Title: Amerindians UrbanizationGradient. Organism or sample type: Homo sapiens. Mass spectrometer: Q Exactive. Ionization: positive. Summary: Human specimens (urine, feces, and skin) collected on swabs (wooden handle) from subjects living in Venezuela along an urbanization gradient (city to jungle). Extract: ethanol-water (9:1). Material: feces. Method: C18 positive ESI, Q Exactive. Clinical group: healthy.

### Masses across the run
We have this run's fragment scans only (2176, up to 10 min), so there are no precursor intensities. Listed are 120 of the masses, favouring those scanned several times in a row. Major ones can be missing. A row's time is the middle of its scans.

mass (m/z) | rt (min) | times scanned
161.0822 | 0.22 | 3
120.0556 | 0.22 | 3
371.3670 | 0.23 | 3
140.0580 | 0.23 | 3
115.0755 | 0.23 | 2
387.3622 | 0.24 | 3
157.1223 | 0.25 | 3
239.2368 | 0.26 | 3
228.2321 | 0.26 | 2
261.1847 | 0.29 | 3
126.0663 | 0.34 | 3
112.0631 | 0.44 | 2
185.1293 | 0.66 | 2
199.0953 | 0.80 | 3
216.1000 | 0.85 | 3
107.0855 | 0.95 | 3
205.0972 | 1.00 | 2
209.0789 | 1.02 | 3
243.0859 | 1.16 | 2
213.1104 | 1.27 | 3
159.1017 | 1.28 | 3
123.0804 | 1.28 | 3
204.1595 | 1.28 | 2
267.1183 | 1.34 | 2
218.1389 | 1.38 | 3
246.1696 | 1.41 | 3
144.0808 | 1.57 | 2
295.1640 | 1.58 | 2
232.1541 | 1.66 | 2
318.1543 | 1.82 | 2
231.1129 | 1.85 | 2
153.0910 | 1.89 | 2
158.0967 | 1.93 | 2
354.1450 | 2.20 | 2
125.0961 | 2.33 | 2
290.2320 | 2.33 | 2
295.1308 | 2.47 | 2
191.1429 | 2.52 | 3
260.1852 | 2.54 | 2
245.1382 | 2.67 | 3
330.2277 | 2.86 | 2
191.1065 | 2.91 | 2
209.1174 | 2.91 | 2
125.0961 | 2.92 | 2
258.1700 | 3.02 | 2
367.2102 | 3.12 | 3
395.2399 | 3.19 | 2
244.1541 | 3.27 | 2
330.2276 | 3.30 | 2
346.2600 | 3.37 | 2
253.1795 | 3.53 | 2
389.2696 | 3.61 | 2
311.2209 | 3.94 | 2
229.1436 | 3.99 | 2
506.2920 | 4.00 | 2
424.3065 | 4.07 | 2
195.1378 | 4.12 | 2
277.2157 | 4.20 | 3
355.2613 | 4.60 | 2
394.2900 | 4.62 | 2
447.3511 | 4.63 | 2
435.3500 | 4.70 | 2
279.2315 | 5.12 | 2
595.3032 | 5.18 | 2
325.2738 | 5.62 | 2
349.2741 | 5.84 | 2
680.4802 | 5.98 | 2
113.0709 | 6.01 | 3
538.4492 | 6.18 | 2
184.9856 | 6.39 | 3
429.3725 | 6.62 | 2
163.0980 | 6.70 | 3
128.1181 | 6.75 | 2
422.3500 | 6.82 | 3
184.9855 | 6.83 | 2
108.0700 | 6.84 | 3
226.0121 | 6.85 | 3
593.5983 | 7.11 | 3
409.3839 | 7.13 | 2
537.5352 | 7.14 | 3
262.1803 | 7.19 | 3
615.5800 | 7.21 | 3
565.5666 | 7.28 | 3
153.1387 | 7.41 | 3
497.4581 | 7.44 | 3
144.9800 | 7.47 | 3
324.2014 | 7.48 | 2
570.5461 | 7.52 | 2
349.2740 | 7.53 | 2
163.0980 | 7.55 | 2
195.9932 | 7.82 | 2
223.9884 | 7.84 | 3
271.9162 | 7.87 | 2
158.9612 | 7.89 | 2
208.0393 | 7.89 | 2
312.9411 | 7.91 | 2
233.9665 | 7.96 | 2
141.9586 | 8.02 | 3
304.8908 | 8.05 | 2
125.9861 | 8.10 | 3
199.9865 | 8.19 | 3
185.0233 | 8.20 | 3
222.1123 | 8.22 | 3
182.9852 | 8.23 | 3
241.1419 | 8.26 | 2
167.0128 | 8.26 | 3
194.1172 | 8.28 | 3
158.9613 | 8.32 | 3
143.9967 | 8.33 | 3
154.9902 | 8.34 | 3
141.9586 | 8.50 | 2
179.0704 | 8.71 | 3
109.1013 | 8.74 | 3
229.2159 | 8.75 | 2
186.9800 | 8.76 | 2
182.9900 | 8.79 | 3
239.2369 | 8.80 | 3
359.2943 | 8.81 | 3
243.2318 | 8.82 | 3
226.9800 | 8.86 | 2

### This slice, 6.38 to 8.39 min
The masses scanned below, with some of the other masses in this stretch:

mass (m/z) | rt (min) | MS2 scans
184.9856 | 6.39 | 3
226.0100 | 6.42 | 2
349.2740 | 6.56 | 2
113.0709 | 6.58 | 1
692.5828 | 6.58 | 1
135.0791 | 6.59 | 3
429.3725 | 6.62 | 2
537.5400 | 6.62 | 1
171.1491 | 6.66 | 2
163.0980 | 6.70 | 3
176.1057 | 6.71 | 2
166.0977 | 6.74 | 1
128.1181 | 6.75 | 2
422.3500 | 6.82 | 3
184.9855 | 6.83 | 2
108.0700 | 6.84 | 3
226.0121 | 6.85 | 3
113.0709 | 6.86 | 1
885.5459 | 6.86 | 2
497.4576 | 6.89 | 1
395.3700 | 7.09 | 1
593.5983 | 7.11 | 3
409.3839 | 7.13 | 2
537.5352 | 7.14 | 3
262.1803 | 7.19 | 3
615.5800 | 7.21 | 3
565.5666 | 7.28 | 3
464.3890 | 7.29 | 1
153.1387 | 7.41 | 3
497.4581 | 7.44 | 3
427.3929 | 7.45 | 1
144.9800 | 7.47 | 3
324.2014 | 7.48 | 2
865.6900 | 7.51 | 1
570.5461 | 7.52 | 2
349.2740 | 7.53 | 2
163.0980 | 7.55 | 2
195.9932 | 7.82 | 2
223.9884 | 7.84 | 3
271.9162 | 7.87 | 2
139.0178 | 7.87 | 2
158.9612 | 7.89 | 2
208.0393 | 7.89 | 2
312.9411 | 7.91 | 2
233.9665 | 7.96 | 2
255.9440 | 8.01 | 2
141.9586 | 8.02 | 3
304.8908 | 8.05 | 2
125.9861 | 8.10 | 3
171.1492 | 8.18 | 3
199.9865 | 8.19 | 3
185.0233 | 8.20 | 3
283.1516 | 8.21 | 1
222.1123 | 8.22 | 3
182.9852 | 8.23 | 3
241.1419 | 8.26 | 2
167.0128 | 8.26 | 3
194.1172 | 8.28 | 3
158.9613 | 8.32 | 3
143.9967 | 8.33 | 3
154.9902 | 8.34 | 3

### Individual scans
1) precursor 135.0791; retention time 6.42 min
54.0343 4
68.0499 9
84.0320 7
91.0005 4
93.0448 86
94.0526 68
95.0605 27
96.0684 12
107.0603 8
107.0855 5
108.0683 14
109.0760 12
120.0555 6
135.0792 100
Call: Neutral losses: HCN to 108.0683. By mass alone: 107.0855 C8H11+, 107.0603 C6H7N2+, 95.0605 C5H7N2+, 93.0448 C5H5N2+, 68.0499 C4H6N+. No confident formula. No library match.

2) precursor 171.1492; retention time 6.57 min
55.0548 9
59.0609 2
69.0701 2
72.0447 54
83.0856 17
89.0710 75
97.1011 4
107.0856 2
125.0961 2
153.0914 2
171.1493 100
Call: C9H19N2O+; most likely C9H18N2O as [M+H]+. No structure assigned. Estimated probability 0.90.
Candidates for C9H18N2O [M+H]+, with the chance of each:
3-Cyclohexyl-1,1-dimethylurea, CN(C)C(=O)NC1CCCCC1 (0.28)
other (0.72)
Annotated peaks:
171.1493 C9H19N2O+ (precursor)
97.1011 C7H13+ (loss of C2H6N2O)
89.0710 C3H9N2O+ (loss of C6H10)
83.0856 C6H11+ (loss of C3H8N2O)
72.0447 C3H6NO+ (loss of C6H13N)
55.0548 C4H7+

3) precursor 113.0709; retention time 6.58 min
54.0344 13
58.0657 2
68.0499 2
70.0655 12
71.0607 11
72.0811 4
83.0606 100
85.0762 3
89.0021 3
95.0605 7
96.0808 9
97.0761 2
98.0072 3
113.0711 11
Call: C5H9N2O+; most likely C5H8N2O as [M+H]+. No structure assigned. Estimated probability 0.78.
Annotated peaks:
113.0711 C5H9N2O+ (precursor)
95.0605 C5H7N2+ (loss of H2O)
83.0606 C4H7N2+ (loss of CH2O)
71.0607 C3H7N2+ (loss of C2H2O)
70.0655 C4H8N+ (loss of HNCO)
54.0344 C3H4N+ (loss of C2H5NO)

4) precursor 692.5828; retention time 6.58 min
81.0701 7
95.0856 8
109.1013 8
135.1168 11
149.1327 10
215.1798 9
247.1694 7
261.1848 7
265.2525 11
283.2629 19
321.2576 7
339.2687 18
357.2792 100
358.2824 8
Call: C42H78NO6+; most likely C42H74O6 as [M+NH4]+. No structure assigned. Estimated probability 0.78.
Candidates for C42H74O6 [M+NH4]+, with the chance of each:
CCCCCCC(O)CCCCCCCCCCC(=O)OC1CCC2(C)C(C1)CC(O)C1C2CCC2(C)C(C(C)CCC(=O)O)CCC12 (in silico) (0.05)
CCCCCCC(O)CCCCCCCCCCC(=O)OC1CCC2(C)C(CCC3C2CC(O)C2(C)C(C(C)CCC(=O)O)CCC32)C1 (in silico) (0.05)
other (0.90)
Annotated peaks:
357.2792 C24H37O2+
339.2687 C24H35O+
321.2576 C24H33+
283.2629 C18H35O2+
265.2525 C18H33O+
261.1848 C17H25O2+
247.1694 C16H23O2+
215.1798 C16H23+
149.1327 C11H17+
109.1013 C8H13+
95.0856 C7H11+
81.0701 C6H9+

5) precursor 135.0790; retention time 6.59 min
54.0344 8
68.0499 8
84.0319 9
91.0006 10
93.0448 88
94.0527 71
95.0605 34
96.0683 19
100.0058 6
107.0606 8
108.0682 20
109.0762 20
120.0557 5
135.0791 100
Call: Neutral losses: HCN to 108.0682. By mass alone: 107.0606 C6H7N2+, 95.0605 C5H7N2+, 93.0448 C5H5N2+, 68.0499 C4H6N+. No confident formula. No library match.

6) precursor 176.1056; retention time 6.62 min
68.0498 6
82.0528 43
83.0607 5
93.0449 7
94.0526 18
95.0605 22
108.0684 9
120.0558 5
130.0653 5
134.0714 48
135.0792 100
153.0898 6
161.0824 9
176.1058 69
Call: Best ion formula, uncertain: C9H15NNaO+. This ion alone may not settle the call. Estimated probability 0.82.
Annotated peaks:
176.1058 C9H15NNaO+ (precursor)
135.0792 C7H12NaO+ (loss of C2H3N)
68.0498 C4H6N+

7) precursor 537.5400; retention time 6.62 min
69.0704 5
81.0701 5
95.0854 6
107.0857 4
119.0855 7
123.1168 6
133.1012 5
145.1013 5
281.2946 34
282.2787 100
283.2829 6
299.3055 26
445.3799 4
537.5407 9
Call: [M+H]+ of C34H68N2O2; a weak lead is N-[2-(hexadecanoylamino)ethyl]hexadecanamide, CCCCCCCCCCCCCCCC(=O)NCCNC(=O)CCCCCCCCCCCCCCC or something close to it. Estimated probability 0.69. Class: Fatty Acyls.
Annotated peaks:
537.5407 C34H69N2O2+ (precursor)
299.3055 C18H39N2O+
282.2787 C18H36NO+
281.2946 C18H37N2+
145.1013 C11H13+
123.1168 C9H15+
119.0855 C9H11+
95.0854 C7H11+
81.0701 C6H9+
69.0704 C5H9+

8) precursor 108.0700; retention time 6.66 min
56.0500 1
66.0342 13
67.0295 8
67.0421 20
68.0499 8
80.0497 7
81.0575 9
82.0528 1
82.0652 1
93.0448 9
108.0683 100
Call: By mass alone: 93.0448 C5H5N2+, 80.0497 C5H6N+, 68.0499 C4H6N+, 67.0295 C3H3N2+, 66.0342 C4H4N+. No confident formula. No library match.

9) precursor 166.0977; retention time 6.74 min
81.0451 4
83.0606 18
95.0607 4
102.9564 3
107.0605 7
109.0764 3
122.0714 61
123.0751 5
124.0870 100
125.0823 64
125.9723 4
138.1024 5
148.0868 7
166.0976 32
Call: C8H12N3O+; most likely C8H11N3O as [M+H]+. No structure assigned. Estimated probability 0.88.
Candidates for C8H11N3O [M+H]+, with the chance of each:
N-[(2-methylpyrimidin-4-yl)methyl]acetamide, CC(=O)NCc1ccnc(C)n1 (0.05)
CC(=O)Cc1cnc(C)nc1N (in silico) (0.05)
Cc1ncc(CCC=O)c(N)n1 (in silico) (0.03)
other (0.87)
Annotated peaks:
166.0976 C8H12N3O+ (precursor)
148.0868 C8H10N3+ (loss of H2O)
138.1024 C7H12N3+ (loss of CO)
124.0870 C6H10N3+ (loss of C2H2O)
122.0714 C6H8N3+ (loss of C2H4O)
107.0605 C6H7N2+ (loss of C2H5NO)
83.0606 C4H7N2+ (loss of C4H5NO)

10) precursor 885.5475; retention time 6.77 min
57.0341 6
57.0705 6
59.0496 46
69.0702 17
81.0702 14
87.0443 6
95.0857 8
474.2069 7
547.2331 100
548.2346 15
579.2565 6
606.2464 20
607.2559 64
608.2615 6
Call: A weak lead: PI 36:2, C45H83O13P, [M+Na]+. Estimated probability 0.63.
Annotated peaks:
95.0857 C7H11+
87.0443 C4H7O2+
81.0702 C6H9+
69.0702 C5H9+
59.0496 C3H7O+
57.0705 C4H9+
57.0341 C3H5O+

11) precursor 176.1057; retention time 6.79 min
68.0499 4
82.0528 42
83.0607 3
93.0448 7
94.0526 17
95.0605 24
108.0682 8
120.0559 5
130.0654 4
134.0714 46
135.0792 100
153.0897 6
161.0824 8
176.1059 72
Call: Best ion formula, uncertain: C9H15NNaO+. This ion alone may not settle the call. Estimated probability 0.78.
Annotated peaks:
176.1059 C9H15NNaO+ (precursor)
135.0792 C7H12NaO+ (loss of C2H3N)
68.0499 C4H6N+

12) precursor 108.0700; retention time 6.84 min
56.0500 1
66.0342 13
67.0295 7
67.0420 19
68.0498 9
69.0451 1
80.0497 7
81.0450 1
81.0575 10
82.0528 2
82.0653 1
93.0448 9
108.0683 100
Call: By mass alone: 93.0448 C5H5N2+, 81.0450 C4H5N2+, 80.0497 C5H6N+, 68.0498 C4H6N+, 67.0295 C3H3N2+, 66.0342 C4H4N+. No confident formula. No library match.

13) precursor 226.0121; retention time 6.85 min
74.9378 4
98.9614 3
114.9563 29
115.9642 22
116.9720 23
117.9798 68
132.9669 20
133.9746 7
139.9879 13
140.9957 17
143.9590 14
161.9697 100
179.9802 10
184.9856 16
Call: Likely inorganic or metal-containing ion. Estimated probability 0.80.

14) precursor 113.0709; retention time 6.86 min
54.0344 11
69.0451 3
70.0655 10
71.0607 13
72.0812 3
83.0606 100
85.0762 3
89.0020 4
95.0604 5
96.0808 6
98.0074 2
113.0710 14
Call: C5H9N2O+; most likely C5H8N2O as [M+H]+. No structure assigned. Estimated probability 0.77.
Annotated peaks:
113.0710 C5H9N2O+ (precursor)
95.0604 C5H7N2+ (loss of H2O)
83.0606 C4H7N2+ (loss of CH2O)
71.0607 C3H7N2+ (loss of C2H2O)
70.0655 C4H8N+ (loss of HNCO)
54.0344 C3H4N+ (loss of C2H5NO)

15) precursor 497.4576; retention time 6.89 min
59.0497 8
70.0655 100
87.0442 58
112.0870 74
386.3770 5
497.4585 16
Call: By mass alone: 87.0442 C4H7O2+, 70.0655 C4H8N+, 59.0497 C3H7O+. No confident formula. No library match.

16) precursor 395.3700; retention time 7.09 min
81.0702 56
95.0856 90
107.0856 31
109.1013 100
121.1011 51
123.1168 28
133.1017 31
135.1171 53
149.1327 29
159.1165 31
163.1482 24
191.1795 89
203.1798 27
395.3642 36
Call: The ion is C29H47+. Estimated probability 0.99. Class: Steroids and steroid derivatives.
Annotated peaks:
395.3642 C29H47+ (precursor)
203.1798 C15H23+
191.1795 C14H23+
163.1482 C12H19+
159.1165 C12H15+
149.1327 C11H17+
123.1168 C9H15+
109.1013 C8H13+
107.0856 C8H11+
95.0856 C7H11+
81.0702 C6H9+

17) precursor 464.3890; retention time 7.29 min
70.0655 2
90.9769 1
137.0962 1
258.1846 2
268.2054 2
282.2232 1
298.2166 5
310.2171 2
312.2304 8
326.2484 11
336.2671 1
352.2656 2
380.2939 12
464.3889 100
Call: Best ion formula, uncertain: C32H50NO+. Estimated probability 0.59.
Annotated peaks:
464.3889 C32H50NO+ (precursor)
380.2939 C26H38NO+ (loss of C6H12)
352.2656 C24H34NO+
336.2671 C24H34N+
326.2484 C22H32NO+
312.2304 C21H30NO+
310.2171 C21H28NO+
298.2166 C20H28NO+
282.2232 C20H28N+
268.2054 C19H26N+
258.1846 C17H24NO+
137.0962 C9H13O+
70.0655 C4H8N+

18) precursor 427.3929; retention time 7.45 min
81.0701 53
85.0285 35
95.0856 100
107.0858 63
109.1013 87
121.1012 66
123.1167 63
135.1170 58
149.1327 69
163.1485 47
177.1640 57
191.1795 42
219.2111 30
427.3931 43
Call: C30H51O+; most likely C30H50O as [M+H]+. No structure assigned. Estimated probability 0.94. Class: Prenol lipids.
Candidates for C30H50O [M+H]+, with the chance of each:
Friedelin, CC1C(=O)CCC2C1(C)CCC1C2(C)CCC2(C)C3CC(C)(C)CCC3(C)CCC12C (0.43)
Germanicol, CC1(C)C=C2C3CCC4C5(C)CCC(O)C(C)(C)C5CCC4(C)C3(C)CCC2(C)CC1 (0.08)
CC1C(=O)CCC2C1(C)CCC1(C)C3(C)CCC4(C)CCC(C)(C)CC4C3CCC21C (0.05)
CC1CC(C)(C)CC2C1CCC1(C)C3CCC4(C)C(C)C(=O)CCC4C3(C)CCC21C (0.03)
other (0.41)
Annotated peaks:
427.3931 C30H51O+ (precursor)
219.2111 C16H27+
191.1795 C14H23+
177.1640 C13H21+
163.1485 C12H19+
149.1327 C11H17+
123.1167 C9H15+
109.1013 C8H13+
107.0858 C8H11+
95.0856 C7H11+
81.0701 C6H9+

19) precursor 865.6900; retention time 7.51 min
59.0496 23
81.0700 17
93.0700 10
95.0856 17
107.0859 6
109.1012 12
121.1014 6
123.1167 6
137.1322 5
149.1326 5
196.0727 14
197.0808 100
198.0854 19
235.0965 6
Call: By mass alone: 149.1326 C11H17+, 137.1322 C10H17+, 123.1167 C9H15+, 109.1012 C8H13+, 107.0859 C8H11+, 95.0856 C7H11+, 93.0700 C7H9+, 81.0700 C6H9+, 59.0496 C3H7O+. No confident formula. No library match.

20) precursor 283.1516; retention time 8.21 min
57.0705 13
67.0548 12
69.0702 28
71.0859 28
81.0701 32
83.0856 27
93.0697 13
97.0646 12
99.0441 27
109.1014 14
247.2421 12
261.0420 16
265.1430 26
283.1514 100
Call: The ion is C13H24NaO5+. This ion alone may not settle the call. Estimated probability 0.93.
Annotated peaks:
283.1514 C13H24NaO5+ (precursor)
265.1430 C13H22NaO4+ (loss of H2O)
109.1014 C8H13+
99.0441 C5H7O2+
97.0646 C6H9O+
93.0697 C7H9+
83.0856 C6H11+
81.0701 C6H9+
71.0859 C5H11+
69.0702 C5H9+
67.0548 C5H7+
57.0705 C4H9+

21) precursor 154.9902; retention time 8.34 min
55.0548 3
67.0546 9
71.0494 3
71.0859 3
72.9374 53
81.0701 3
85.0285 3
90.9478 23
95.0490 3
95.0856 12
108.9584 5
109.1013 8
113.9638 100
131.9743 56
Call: Likely inorganic or metal-containing ion. Estimated probability 0.80.

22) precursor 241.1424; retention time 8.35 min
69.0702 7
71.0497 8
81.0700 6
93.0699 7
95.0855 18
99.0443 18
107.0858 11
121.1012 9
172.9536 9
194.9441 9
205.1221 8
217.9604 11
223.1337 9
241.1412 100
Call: Neutral losses: 2 H2O to 205.1221, C6H10O4 to 95.0855. Tentative formulas, best first: C13H21O4+ 0.82. Top candidate: [M+H]+ of C13H20O4. Assuming C13H21O4+: assigned product ions: 223.1337 C13H19O3+, 205.1221 C13H17O2+, 107.0858 C8H11+, 99.0443 C5H7O2+, 95.0855 C7H11+, 93.0699 C7H9+, 81.0700 C6H9+, 71.0497 C4H7O+, 69.0702 C5H9+. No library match. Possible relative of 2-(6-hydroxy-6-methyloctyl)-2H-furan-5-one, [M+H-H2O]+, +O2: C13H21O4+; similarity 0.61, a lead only.

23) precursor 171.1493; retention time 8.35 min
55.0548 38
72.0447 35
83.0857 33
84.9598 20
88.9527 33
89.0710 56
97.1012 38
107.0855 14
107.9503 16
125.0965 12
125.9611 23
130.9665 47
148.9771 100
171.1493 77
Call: Best ion formula, uncertain: C9H19N2O+.

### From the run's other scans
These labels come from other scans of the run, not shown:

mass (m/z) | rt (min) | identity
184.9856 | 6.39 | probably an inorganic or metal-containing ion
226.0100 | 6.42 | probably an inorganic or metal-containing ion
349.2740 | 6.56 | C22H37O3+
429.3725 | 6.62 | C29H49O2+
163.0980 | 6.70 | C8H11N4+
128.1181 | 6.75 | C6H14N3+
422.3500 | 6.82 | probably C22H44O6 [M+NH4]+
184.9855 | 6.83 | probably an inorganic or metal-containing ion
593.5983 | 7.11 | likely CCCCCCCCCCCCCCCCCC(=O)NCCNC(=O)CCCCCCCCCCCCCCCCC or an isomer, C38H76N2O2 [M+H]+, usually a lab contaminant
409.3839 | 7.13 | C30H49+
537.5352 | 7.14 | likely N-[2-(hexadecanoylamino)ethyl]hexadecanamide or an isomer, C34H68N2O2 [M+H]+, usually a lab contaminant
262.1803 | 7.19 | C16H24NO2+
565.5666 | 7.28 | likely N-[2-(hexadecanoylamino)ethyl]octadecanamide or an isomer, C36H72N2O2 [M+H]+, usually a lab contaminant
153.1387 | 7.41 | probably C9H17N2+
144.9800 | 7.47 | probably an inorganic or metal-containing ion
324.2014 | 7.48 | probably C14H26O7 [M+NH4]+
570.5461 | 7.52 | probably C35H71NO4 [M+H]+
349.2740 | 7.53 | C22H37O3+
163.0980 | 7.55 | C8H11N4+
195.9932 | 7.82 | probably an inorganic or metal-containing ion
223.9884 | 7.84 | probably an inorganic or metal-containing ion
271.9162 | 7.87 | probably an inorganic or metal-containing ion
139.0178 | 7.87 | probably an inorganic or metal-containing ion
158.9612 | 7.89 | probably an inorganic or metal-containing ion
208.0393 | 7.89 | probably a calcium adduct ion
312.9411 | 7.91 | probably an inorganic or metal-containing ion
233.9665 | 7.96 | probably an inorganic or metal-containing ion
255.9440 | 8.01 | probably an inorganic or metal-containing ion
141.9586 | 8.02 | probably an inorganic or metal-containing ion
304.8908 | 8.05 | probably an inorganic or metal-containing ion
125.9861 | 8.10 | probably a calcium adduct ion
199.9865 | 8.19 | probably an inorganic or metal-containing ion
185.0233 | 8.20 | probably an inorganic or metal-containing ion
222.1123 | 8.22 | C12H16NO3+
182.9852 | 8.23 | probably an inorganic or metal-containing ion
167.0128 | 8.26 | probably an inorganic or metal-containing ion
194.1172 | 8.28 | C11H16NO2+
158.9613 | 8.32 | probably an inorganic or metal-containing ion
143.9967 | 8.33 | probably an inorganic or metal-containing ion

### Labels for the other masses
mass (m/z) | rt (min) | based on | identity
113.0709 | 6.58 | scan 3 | probably C5H8N2O [M+H]+
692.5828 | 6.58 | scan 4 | probably C42H74O6 [M+NH4]+
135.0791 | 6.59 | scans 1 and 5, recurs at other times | unknown (perhaps background, or a peak's tail)
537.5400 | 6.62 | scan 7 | tentatively N-[2-(hexadecanoylamino)ethyl]hexadecanamide or an isomer, C34H68N2O2 [M+H]+, usually a lab contaminant
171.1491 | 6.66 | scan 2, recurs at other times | probably C9H18N2O [M+H]+ (perhaps background, or a peak's tail)
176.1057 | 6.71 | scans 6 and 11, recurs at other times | tentatively C9H15NNaO+ (perhaps background, or a peak's tail)
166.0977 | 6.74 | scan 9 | probably C8H11N3O [M+H]+
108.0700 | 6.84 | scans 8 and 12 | unknown
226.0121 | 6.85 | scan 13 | probably an inorganic or metal-containing ion
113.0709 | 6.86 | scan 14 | probably C5H8N2O [M+H]+
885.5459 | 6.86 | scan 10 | tentatively PI 36:2, C45H83O13P [M+Na]+
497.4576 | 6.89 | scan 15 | unknown
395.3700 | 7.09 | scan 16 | C29H47+
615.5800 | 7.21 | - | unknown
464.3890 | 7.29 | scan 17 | tentatively C32H50NO+
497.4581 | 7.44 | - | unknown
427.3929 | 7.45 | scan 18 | probably C30H50O [M+H]+
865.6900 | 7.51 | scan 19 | unknown
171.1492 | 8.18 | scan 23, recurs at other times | tentatively C9H19N2O+ (perhaps background, or a peak's tail)
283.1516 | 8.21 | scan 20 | probably C13H24NaO5+
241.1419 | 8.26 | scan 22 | unknown
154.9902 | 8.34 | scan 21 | probably an inorganic or metal-containing ion